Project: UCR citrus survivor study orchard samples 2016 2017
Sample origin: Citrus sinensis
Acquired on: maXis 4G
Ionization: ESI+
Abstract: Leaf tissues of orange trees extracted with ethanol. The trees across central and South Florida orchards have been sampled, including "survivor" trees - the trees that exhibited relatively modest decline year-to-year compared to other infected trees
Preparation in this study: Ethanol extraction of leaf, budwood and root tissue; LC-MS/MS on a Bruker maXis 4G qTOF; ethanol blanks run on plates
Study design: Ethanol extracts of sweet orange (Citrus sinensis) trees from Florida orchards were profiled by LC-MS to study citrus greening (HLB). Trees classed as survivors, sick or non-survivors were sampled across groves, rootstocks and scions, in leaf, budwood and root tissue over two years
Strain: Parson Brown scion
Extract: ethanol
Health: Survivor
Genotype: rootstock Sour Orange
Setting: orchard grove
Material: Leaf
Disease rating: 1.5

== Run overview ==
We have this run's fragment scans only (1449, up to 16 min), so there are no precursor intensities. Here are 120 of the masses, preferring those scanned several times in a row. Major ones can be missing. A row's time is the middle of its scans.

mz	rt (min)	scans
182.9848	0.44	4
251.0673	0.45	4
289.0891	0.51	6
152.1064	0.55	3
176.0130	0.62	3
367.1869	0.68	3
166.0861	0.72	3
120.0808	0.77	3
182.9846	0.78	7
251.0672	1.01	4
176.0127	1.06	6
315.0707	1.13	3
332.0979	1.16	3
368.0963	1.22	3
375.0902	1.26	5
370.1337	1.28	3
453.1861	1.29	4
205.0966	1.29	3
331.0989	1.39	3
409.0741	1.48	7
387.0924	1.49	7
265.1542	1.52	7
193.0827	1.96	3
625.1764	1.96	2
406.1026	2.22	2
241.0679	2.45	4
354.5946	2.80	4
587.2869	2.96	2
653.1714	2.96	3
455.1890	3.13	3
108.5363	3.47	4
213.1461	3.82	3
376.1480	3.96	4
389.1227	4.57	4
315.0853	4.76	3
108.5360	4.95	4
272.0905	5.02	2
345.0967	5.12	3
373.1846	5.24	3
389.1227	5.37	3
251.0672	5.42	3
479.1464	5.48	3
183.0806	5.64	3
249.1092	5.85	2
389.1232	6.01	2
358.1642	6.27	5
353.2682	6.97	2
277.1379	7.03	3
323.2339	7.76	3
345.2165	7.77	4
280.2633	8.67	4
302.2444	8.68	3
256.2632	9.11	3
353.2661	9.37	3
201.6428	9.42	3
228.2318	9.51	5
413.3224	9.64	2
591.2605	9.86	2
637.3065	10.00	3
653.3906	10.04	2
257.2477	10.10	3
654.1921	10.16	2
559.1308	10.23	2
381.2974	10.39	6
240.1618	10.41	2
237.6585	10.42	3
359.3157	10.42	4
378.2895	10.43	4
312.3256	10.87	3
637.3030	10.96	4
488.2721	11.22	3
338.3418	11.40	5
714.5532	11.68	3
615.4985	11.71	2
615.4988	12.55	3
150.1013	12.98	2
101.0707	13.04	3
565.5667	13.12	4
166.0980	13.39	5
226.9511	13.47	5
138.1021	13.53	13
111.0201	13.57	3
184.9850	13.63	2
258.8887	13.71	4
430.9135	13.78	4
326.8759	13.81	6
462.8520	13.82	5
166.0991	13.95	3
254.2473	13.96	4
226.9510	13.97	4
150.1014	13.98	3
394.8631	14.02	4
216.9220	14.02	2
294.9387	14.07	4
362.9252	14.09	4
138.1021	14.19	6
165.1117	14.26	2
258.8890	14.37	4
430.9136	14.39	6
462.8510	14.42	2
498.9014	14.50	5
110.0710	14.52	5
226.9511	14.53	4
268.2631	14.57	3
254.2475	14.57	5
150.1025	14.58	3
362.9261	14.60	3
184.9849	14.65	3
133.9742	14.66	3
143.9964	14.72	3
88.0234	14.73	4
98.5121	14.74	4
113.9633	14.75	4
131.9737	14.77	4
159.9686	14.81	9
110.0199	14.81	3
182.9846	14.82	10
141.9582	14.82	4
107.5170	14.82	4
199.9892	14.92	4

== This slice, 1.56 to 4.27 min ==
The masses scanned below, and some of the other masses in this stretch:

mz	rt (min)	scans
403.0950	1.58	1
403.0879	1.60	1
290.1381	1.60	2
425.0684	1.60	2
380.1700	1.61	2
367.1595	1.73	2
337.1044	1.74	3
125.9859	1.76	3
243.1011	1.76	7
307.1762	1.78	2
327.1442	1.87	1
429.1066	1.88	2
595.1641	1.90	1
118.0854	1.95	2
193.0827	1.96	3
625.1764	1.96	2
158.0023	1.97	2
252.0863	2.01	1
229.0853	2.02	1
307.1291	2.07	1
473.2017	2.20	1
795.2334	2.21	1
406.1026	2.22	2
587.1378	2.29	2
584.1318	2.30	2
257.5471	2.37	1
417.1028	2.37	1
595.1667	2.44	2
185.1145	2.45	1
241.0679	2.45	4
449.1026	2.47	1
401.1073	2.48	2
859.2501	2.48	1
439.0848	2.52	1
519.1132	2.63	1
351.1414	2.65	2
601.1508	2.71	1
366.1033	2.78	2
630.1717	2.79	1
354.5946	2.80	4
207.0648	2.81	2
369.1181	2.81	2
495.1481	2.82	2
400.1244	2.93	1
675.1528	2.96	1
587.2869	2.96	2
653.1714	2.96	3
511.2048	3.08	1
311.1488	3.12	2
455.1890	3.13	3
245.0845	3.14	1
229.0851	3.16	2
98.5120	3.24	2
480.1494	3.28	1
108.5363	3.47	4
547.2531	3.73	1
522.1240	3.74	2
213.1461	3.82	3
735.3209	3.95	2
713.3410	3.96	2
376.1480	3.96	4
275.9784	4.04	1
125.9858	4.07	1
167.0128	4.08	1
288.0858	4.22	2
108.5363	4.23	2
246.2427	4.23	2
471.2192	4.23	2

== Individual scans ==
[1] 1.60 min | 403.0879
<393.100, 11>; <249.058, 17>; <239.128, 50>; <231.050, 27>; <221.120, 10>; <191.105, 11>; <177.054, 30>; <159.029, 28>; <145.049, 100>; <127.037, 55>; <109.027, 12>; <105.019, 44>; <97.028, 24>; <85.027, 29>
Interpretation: Ion C16H19O12+, likely [M+H]+ of C16H18O12; structure open.
Peaks:
  m/z 85.027 C4H5O2+
  m/z 97.028 C5H5O2+
  m/z 105.019 C3H5O4+
  m/z 109.027 C6H5O2+
  m/z 145.049 C6H9O4+
  m/z 159.029 C6H7O5+
  m/z 177.054 C10H9O3+
  m/z 191.105 C12H15O2+
  m/z 231.050 C9H11O7+
  m/z 249.058 C9H13O8+

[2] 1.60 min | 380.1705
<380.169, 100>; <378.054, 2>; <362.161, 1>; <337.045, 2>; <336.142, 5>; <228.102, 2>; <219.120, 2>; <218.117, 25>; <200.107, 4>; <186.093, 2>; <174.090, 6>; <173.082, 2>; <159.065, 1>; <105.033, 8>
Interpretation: Ion C19H26NO7+, likely [M+H]+ of C19H25NO7; structure open.
Peaks:
  m/z 105.033 C7H5O+
  m/z 159.065 C7H11O4+
  m/z 173.082 C8H13O4+
  m/z 174.090 C11H12NO+
  m/z 200.107 C13H14NO+
  m/z 218.117 C13H16NO2+
  m/z 228.102 C14H14NO2+
  m/z 336.142 C17H22NO6+ loss of C2H4O
  m/z 362.161 C19H24NO6+ loss of H2O
  m/z 380.169 C19H26NO7+ precursor

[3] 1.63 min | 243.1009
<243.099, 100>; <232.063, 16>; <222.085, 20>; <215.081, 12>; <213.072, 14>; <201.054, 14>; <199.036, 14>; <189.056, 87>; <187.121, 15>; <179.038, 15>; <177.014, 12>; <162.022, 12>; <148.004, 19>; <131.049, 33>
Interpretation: Best ion formula, uncertain: C15H15O3+.

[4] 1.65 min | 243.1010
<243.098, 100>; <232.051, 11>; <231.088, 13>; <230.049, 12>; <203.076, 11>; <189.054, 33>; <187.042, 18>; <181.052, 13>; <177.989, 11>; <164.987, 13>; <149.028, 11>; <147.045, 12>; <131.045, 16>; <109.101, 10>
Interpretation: Fragments with one fitting formula: 109.101 C8H13+.

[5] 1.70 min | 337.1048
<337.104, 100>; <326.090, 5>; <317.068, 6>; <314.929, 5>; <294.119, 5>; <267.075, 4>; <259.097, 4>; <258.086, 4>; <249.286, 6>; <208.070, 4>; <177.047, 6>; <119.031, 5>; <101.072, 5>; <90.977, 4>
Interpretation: Best ion formula, uncertain: C18H18NaO5+. This scan alone may not settle the call.

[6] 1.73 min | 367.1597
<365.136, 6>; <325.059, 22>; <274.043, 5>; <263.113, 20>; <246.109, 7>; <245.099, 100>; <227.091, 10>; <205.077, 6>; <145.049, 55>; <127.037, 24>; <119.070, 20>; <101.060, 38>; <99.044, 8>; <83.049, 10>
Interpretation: Best ion formula, uncertain: C15H27O10+. This scan alone may not settle the call.
Peaks:
  m/z 83.049 C5H7O+
  m/z 99.044 C5H7O2+
  m/z 101.060 C5H9O2+
  m/z 119.070 C5H11O3+
  m/z 127.037 C6H7O3+
  m/z 145.049 C6H9O4+
  m/z 245.099 C11H17O6+
  m/z 263.113 C11H19O7+

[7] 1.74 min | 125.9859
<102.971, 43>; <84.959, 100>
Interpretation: Likely calcium adduct ion: CaC3H4NO2+. This scan alone may not settle the call.

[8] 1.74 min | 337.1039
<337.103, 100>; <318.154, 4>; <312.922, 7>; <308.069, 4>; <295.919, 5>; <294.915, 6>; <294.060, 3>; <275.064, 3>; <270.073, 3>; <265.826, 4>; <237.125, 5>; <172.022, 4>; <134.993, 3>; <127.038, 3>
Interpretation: Best ion formula, uncertain: C18H18NaO5+. This scan alone may not settle the call.

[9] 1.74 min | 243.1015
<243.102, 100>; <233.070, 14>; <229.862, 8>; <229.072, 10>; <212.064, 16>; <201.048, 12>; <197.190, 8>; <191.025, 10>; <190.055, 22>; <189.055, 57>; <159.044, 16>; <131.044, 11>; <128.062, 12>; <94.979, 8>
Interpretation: Ion formula C15H15O3+; adduct and structure open.

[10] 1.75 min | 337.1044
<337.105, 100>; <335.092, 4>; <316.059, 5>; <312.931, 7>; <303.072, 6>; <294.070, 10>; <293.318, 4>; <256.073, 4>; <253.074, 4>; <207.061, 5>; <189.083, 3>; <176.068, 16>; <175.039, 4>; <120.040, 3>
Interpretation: Best ion formula, uncertain: C18H18NaO5+. This scan alone may not settle the call.

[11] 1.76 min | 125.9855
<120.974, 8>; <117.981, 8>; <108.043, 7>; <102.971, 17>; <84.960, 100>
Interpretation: Likely calcium adduct ion: CaC3H4NO2+. This scan alone may not settle the call.

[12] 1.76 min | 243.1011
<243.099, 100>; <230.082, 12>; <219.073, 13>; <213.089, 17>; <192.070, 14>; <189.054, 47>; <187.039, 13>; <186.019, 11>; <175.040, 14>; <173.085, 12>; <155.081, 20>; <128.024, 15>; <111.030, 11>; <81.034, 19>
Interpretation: Best ion formula, uncertain: C15H15O3+.

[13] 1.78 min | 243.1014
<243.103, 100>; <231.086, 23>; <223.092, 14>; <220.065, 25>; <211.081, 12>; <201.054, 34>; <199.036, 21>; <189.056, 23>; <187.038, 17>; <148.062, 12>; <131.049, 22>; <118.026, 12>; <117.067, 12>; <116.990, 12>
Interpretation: Ion formula C15H15O3+; adduct and structure open.

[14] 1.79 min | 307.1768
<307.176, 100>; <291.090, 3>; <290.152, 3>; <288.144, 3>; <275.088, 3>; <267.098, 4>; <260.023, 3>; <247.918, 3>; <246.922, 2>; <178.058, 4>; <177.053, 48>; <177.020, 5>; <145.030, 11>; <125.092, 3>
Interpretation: Ion C15H23N4O3+, likely [M+H]+ of C15H22N4O3; structure open.
Peaks:
  m/z 145.030 C9H5O2+
  m/z 290.152 C15H20N3O3+ loss of NH3
  m/z 307.176 C15H23N4O3+ precursor
Candidates for C15H22N4O3 [M+H]+, with the chance of each:
  Feruloyl agmatine, COc1cc(C=CC(=O)NCCCCNC(=N)N)ccc1O 0.21
  none of these 0.79

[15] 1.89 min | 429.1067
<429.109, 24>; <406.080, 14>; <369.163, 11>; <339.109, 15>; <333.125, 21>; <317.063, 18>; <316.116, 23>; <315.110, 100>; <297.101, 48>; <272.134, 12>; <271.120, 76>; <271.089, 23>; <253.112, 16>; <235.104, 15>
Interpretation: Formula candidates: C16H21N4O8S+ 0.10.

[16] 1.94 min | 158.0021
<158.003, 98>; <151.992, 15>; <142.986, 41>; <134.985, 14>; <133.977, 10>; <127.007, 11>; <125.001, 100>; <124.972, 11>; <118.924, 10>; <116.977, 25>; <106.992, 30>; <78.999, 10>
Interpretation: Likely inorganic or metal-containing ion.

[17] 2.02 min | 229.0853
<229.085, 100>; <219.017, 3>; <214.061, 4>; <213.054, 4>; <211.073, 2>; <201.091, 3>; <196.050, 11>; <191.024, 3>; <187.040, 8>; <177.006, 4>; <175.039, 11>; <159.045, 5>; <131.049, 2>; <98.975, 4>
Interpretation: Ion formula C14H13O3+; adduct and structure open.
Peaks:
  m/z 131.049 C9H7O+ loss of C5H6O2
  m/z 159.045 C10H7O2+ loss of C4H6O
  m/z 175.039 C10H7O3+ loss of C4H6
  m/z 187.040 C11H7O3+ loss of C3H6
  m/z 201.091 C13H13O2+ loss of CO
  m/z 211.073 C14H11O2+ loss of H2O
  m/z 213.054 C13H9O3+ loss of CH4
  m/z 229.085 C14H13O3+ precursor

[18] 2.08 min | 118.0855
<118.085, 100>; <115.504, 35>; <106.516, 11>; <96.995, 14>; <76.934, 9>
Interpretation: Ion formula C5H12NO2+; adduct and structure open. This scan alone may not settle the call.

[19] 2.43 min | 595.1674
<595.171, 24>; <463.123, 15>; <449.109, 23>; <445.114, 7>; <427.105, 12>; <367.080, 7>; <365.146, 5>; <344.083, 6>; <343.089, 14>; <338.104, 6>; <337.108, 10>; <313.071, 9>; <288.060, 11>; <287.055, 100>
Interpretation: Ion formula C27H31O15+; adduct and structure open.
Peaks:
  m/z 287.055 C15H11O6+
  m/z 313.071 C17H13O6+
  m/z 337.108 C20H17O5+
  m/z 343.089 C11H19O12+
  m/z 365.146 C15H25O10+
  m/z 367.080 C20H15O7+
  m/z 445.114 C22H21O10+
  m/z 449.109 C21H21O11+
  m/z 463.123 C22H23O11+

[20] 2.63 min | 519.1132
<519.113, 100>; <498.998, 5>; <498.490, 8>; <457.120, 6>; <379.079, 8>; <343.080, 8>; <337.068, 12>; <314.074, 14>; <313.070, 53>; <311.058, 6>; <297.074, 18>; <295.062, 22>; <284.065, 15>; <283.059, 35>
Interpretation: Ion C24H23O13+, likely [M+H]+ of C24H22O13; structure open.
Peaks:
  m/z 283.059 C16H11O5+
  m/z 295.062 C17H11O5+
  m/z 297.074 C17H13O5+
  m/z 311.058 C10H15O11+
  m/z 313.070 C17H13O6+
  m/z 337.068 C19H13O6+
  m/z 343.080 C18H15O7+
  m/z 379.079 C21H15O7+
  m/z 519.113 C24H23O13+ precursor
Candidates for C24H22O13 [M+H]+, with the chance of each:
  O=C(O)CC(=O)OCC1OC(c2c(O)cc(O)c3c(=O)cc(-c4ccc(O)cc4)oc23)C(O)C(O)C1O 0.19
  O=C(O)CC(=O)OCC1OC(c2c(O)cc(O)c3c(=O)c(-c4ccc(O)cc4)coc23)C(O)C(O)C1O 0.16
  none of these 0.65

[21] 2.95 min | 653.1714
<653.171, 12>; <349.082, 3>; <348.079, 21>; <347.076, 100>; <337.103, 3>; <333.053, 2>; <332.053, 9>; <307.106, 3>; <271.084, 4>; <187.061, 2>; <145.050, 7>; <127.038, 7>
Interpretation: Ion formula C29H33O17+; adduct and structure open.
Peaks:
  m/z 127.038 C6H7O3+
  m/z 145.050 C6H9O4+
  m/z 347.076 C17H15O8+
  m/z 653.171 C29H33O17+ precursor

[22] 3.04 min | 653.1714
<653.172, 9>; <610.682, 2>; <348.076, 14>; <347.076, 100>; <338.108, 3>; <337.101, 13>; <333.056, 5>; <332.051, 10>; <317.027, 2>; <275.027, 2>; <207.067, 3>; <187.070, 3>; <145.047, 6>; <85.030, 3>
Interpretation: Ion formula C29H33O17+; adduct and structure open.
Peaks:
  m/z 347.076 C17H15O8+
  m/z 653.172 C29H33O17+ precursor

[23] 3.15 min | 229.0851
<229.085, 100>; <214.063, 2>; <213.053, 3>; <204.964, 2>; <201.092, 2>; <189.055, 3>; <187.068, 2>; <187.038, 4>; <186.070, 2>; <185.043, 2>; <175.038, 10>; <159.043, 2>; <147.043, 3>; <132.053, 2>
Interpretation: Ion formula C14H13O3+; adduct and structure open.
Peaks:
  m/z 147.043 C9H7O2+ loss of C5H6O
  m/z 159.043 C10H7O2+ loss of C4H6O
  m/z 175.038 C10H7O3+ loss of C4H6
  m/z 187.038 C11H7O3+ loss of C3H6
  m/z 189.055 C11H9O3+ loss of C3H4
  m/z 201.092 C13H13O2+ loss of CO
  m/z 213.053 C13H9O3+ loss of CH4
  m/z 229.085 C14H13O3+ precursor

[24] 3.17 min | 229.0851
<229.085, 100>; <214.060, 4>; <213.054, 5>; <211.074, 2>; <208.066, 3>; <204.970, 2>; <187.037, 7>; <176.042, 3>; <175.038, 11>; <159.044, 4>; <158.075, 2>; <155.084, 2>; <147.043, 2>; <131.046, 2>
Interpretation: Ion C14H13O3+, likely [M+H]+ of C14H12O3; structure open.
Peaks:
  m/z 147.043 C9H7O2+ loss of C5H6O
  m/z 159.044 C10H7O2+ loss of C4H6O
  m/z 175.038 C10H7O3+ loss of C4H6
  m/z 187.037 C11H7O3+ loss of C3H6
  m/z 211.074 C14H11O2+ loss of H2O
  m/z 213.054 C13H9O3+ loss of CH4
  m/z 229.085 C14H13O3+ precursor
Candidates for C14H12O3 [M+H]+, with the chance of each:
  Seselin, CC1(C)C=Cc2c(ccc3ccc(=O)oc23)O1 0.19
  Xanthyletin, CC1(C)C=Cc2cc3ccc(=O)oc3cc2O1 0.11
  none of these 0.70

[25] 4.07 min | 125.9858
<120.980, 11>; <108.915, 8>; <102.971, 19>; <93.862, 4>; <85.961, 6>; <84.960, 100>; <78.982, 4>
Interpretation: Likely calcium adduct ion: CaC3H4NO2+.

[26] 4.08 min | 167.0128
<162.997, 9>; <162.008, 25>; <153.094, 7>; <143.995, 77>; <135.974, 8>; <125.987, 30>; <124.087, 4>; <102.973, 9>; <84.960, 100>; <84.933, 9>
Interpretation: Likely inorganic or metal-containing ion.

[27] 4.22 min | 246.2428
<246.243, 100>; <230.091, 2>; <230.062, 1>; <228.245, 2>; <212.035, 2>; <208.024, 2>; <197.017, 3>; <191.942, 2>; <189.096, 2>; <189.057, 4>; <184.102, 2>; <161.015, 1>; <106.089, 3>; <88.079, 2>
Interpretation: Best ion formula, uncertain: C14H32NO2+. This scan alone may not settle the call.

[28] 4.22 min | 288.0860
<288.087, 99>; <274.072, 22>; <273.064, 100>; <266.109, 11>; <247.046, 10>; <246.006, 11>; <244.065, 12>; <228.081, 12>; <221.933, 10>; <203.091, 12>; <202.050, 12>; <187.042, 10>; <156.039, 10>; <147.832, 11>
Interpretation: Best ion formula, uncertain: C15H14NO5+. This scan alone may not settle the call.
Peaks:
  m/z 202.050 C11H8NO3+ loss of C4H6O2
  m/z 274.072 C14H12NO5+ loss of CH2
  m/z 288.087 C15H14NO5+ precursor

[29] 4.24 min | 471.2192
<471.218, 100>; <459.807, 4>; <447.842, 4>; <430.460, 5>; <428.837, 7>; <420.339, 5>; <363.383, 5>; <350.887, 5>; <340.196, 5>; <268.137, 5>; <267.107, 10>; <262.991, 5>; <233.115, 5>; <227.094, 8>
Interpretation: Ion formula C21H36NaO10+; adduct and structure open. This scan alone may not settle the call.

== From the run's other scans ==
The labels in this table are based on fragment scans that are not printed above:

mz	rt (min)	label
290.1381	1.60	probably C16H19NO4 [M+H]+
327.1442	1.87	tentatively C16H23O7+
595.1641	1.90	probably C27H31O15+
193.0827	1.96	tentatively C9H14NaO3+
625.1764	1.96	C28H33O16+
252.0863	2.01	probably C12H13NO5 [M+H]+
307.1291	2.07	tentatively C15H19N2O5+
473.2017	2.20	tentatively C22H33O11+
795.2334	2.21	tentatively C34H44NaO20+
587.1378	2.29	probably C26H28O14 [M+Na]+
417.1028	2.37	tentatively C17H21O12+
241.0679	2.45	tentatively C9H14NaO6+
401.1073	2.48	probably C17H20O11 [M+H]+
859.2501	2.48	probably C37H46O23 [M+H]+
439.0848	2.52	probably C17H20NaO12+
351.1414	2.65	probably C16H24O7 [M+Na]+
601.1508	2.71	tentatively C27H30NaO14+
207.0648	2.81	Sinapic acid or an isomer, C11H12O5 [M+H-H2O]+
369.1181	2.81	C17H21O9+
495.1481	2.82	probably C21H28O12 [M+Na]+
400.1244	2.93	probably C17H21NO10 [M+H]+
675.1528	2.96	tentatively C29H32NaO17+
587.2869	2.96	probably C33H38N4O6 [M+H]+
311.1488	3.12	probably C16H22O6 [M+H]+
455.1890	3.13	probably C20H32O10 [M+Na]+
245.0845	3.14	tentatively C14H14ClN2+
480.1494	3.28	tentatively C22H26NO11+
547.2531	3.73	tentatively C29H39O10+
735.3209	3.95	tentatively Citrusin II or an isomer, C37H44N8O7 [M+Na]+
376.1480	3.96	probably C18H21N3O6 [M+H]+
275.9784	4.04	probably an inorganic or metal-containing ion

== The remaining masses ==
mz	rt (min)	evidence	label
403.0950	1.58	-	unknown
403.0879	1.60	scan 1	probably C16H18O12 [M+H]+
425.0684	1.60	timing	probably [M+Na]+ of the molecule that gives 403.0879 (C16H18O12)
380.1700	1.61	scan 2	probably C19H25NO7 [M+H]+
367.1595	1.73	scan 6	tentatively C15H27O10+
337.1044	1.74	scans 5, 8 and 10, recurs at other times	tentatively C18H18NaO5+ (perhaps background, or a peak's tail)
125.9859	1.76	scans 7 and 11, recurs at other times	probably a calcium adduct ion (perhaps background, or a peak's tail)
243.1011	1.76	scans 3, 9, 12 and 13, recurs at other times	tentatively C15H15O3+ (perhaps background, or a peak's tail)
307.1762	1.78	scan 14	probably C15H22N4O3 [M+H]+
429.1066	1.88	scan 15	unknown
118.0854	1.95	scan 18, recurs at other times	probably C5H12NO2+ (perhaps background, or a peak's tail)
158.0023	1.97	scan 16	probably an inorganic or metal-containing ion
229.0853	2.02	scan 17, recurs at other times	C14H13O3+ (perhaps background, or a peak's tail)
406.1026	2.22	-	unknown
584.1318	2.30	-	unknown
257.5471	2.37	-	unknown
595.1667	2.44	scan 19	C27H31O15+
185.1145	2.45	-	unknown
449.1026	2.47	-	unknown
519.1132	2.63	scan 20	probably C24H22O13 [M+H]+
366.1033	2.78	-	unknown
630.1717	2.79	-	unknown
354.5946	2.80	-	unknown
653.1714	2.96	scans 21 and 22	C29H33O17+
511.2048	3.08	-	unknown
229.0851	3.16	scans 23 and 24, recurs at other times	probably C14H12O3 [M+H]+ (perhaps background, or a peak's tail)
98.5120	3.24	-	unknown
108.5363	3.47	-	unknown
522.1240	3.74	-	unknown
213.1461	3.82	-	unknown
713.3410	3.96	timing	probably [M+H]+ of the molecule that gives 735.3209 (tentatively Citrusin II or an isomer)
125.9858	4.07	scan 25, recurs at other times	probably a calcium adduct ion (perhaps background, or a peak's tail)
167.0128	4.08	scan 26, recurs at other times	probably an inorganic or metal-containing ion (perhaps background, or a peak's tail)
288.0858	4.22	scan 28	tentatively C15H14NO5+
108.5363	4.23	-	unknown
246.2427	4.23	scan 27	tentatively C14H32NO2+
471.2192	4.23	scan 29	probably C21H36NaO10+

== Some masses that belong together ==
- At 1.60 min, 2 masses probably come from one molecule, C16H18O12: 403.0879 [M+H]+ and 425.0684 [M+Na]+.
- At 3.95 min, 2 masses probably come from one molecule, tentatively Citrusin II or an isomer (C37H44N8O7): 735.3209 [M+Na]+ and 713.3410 [M+H]+.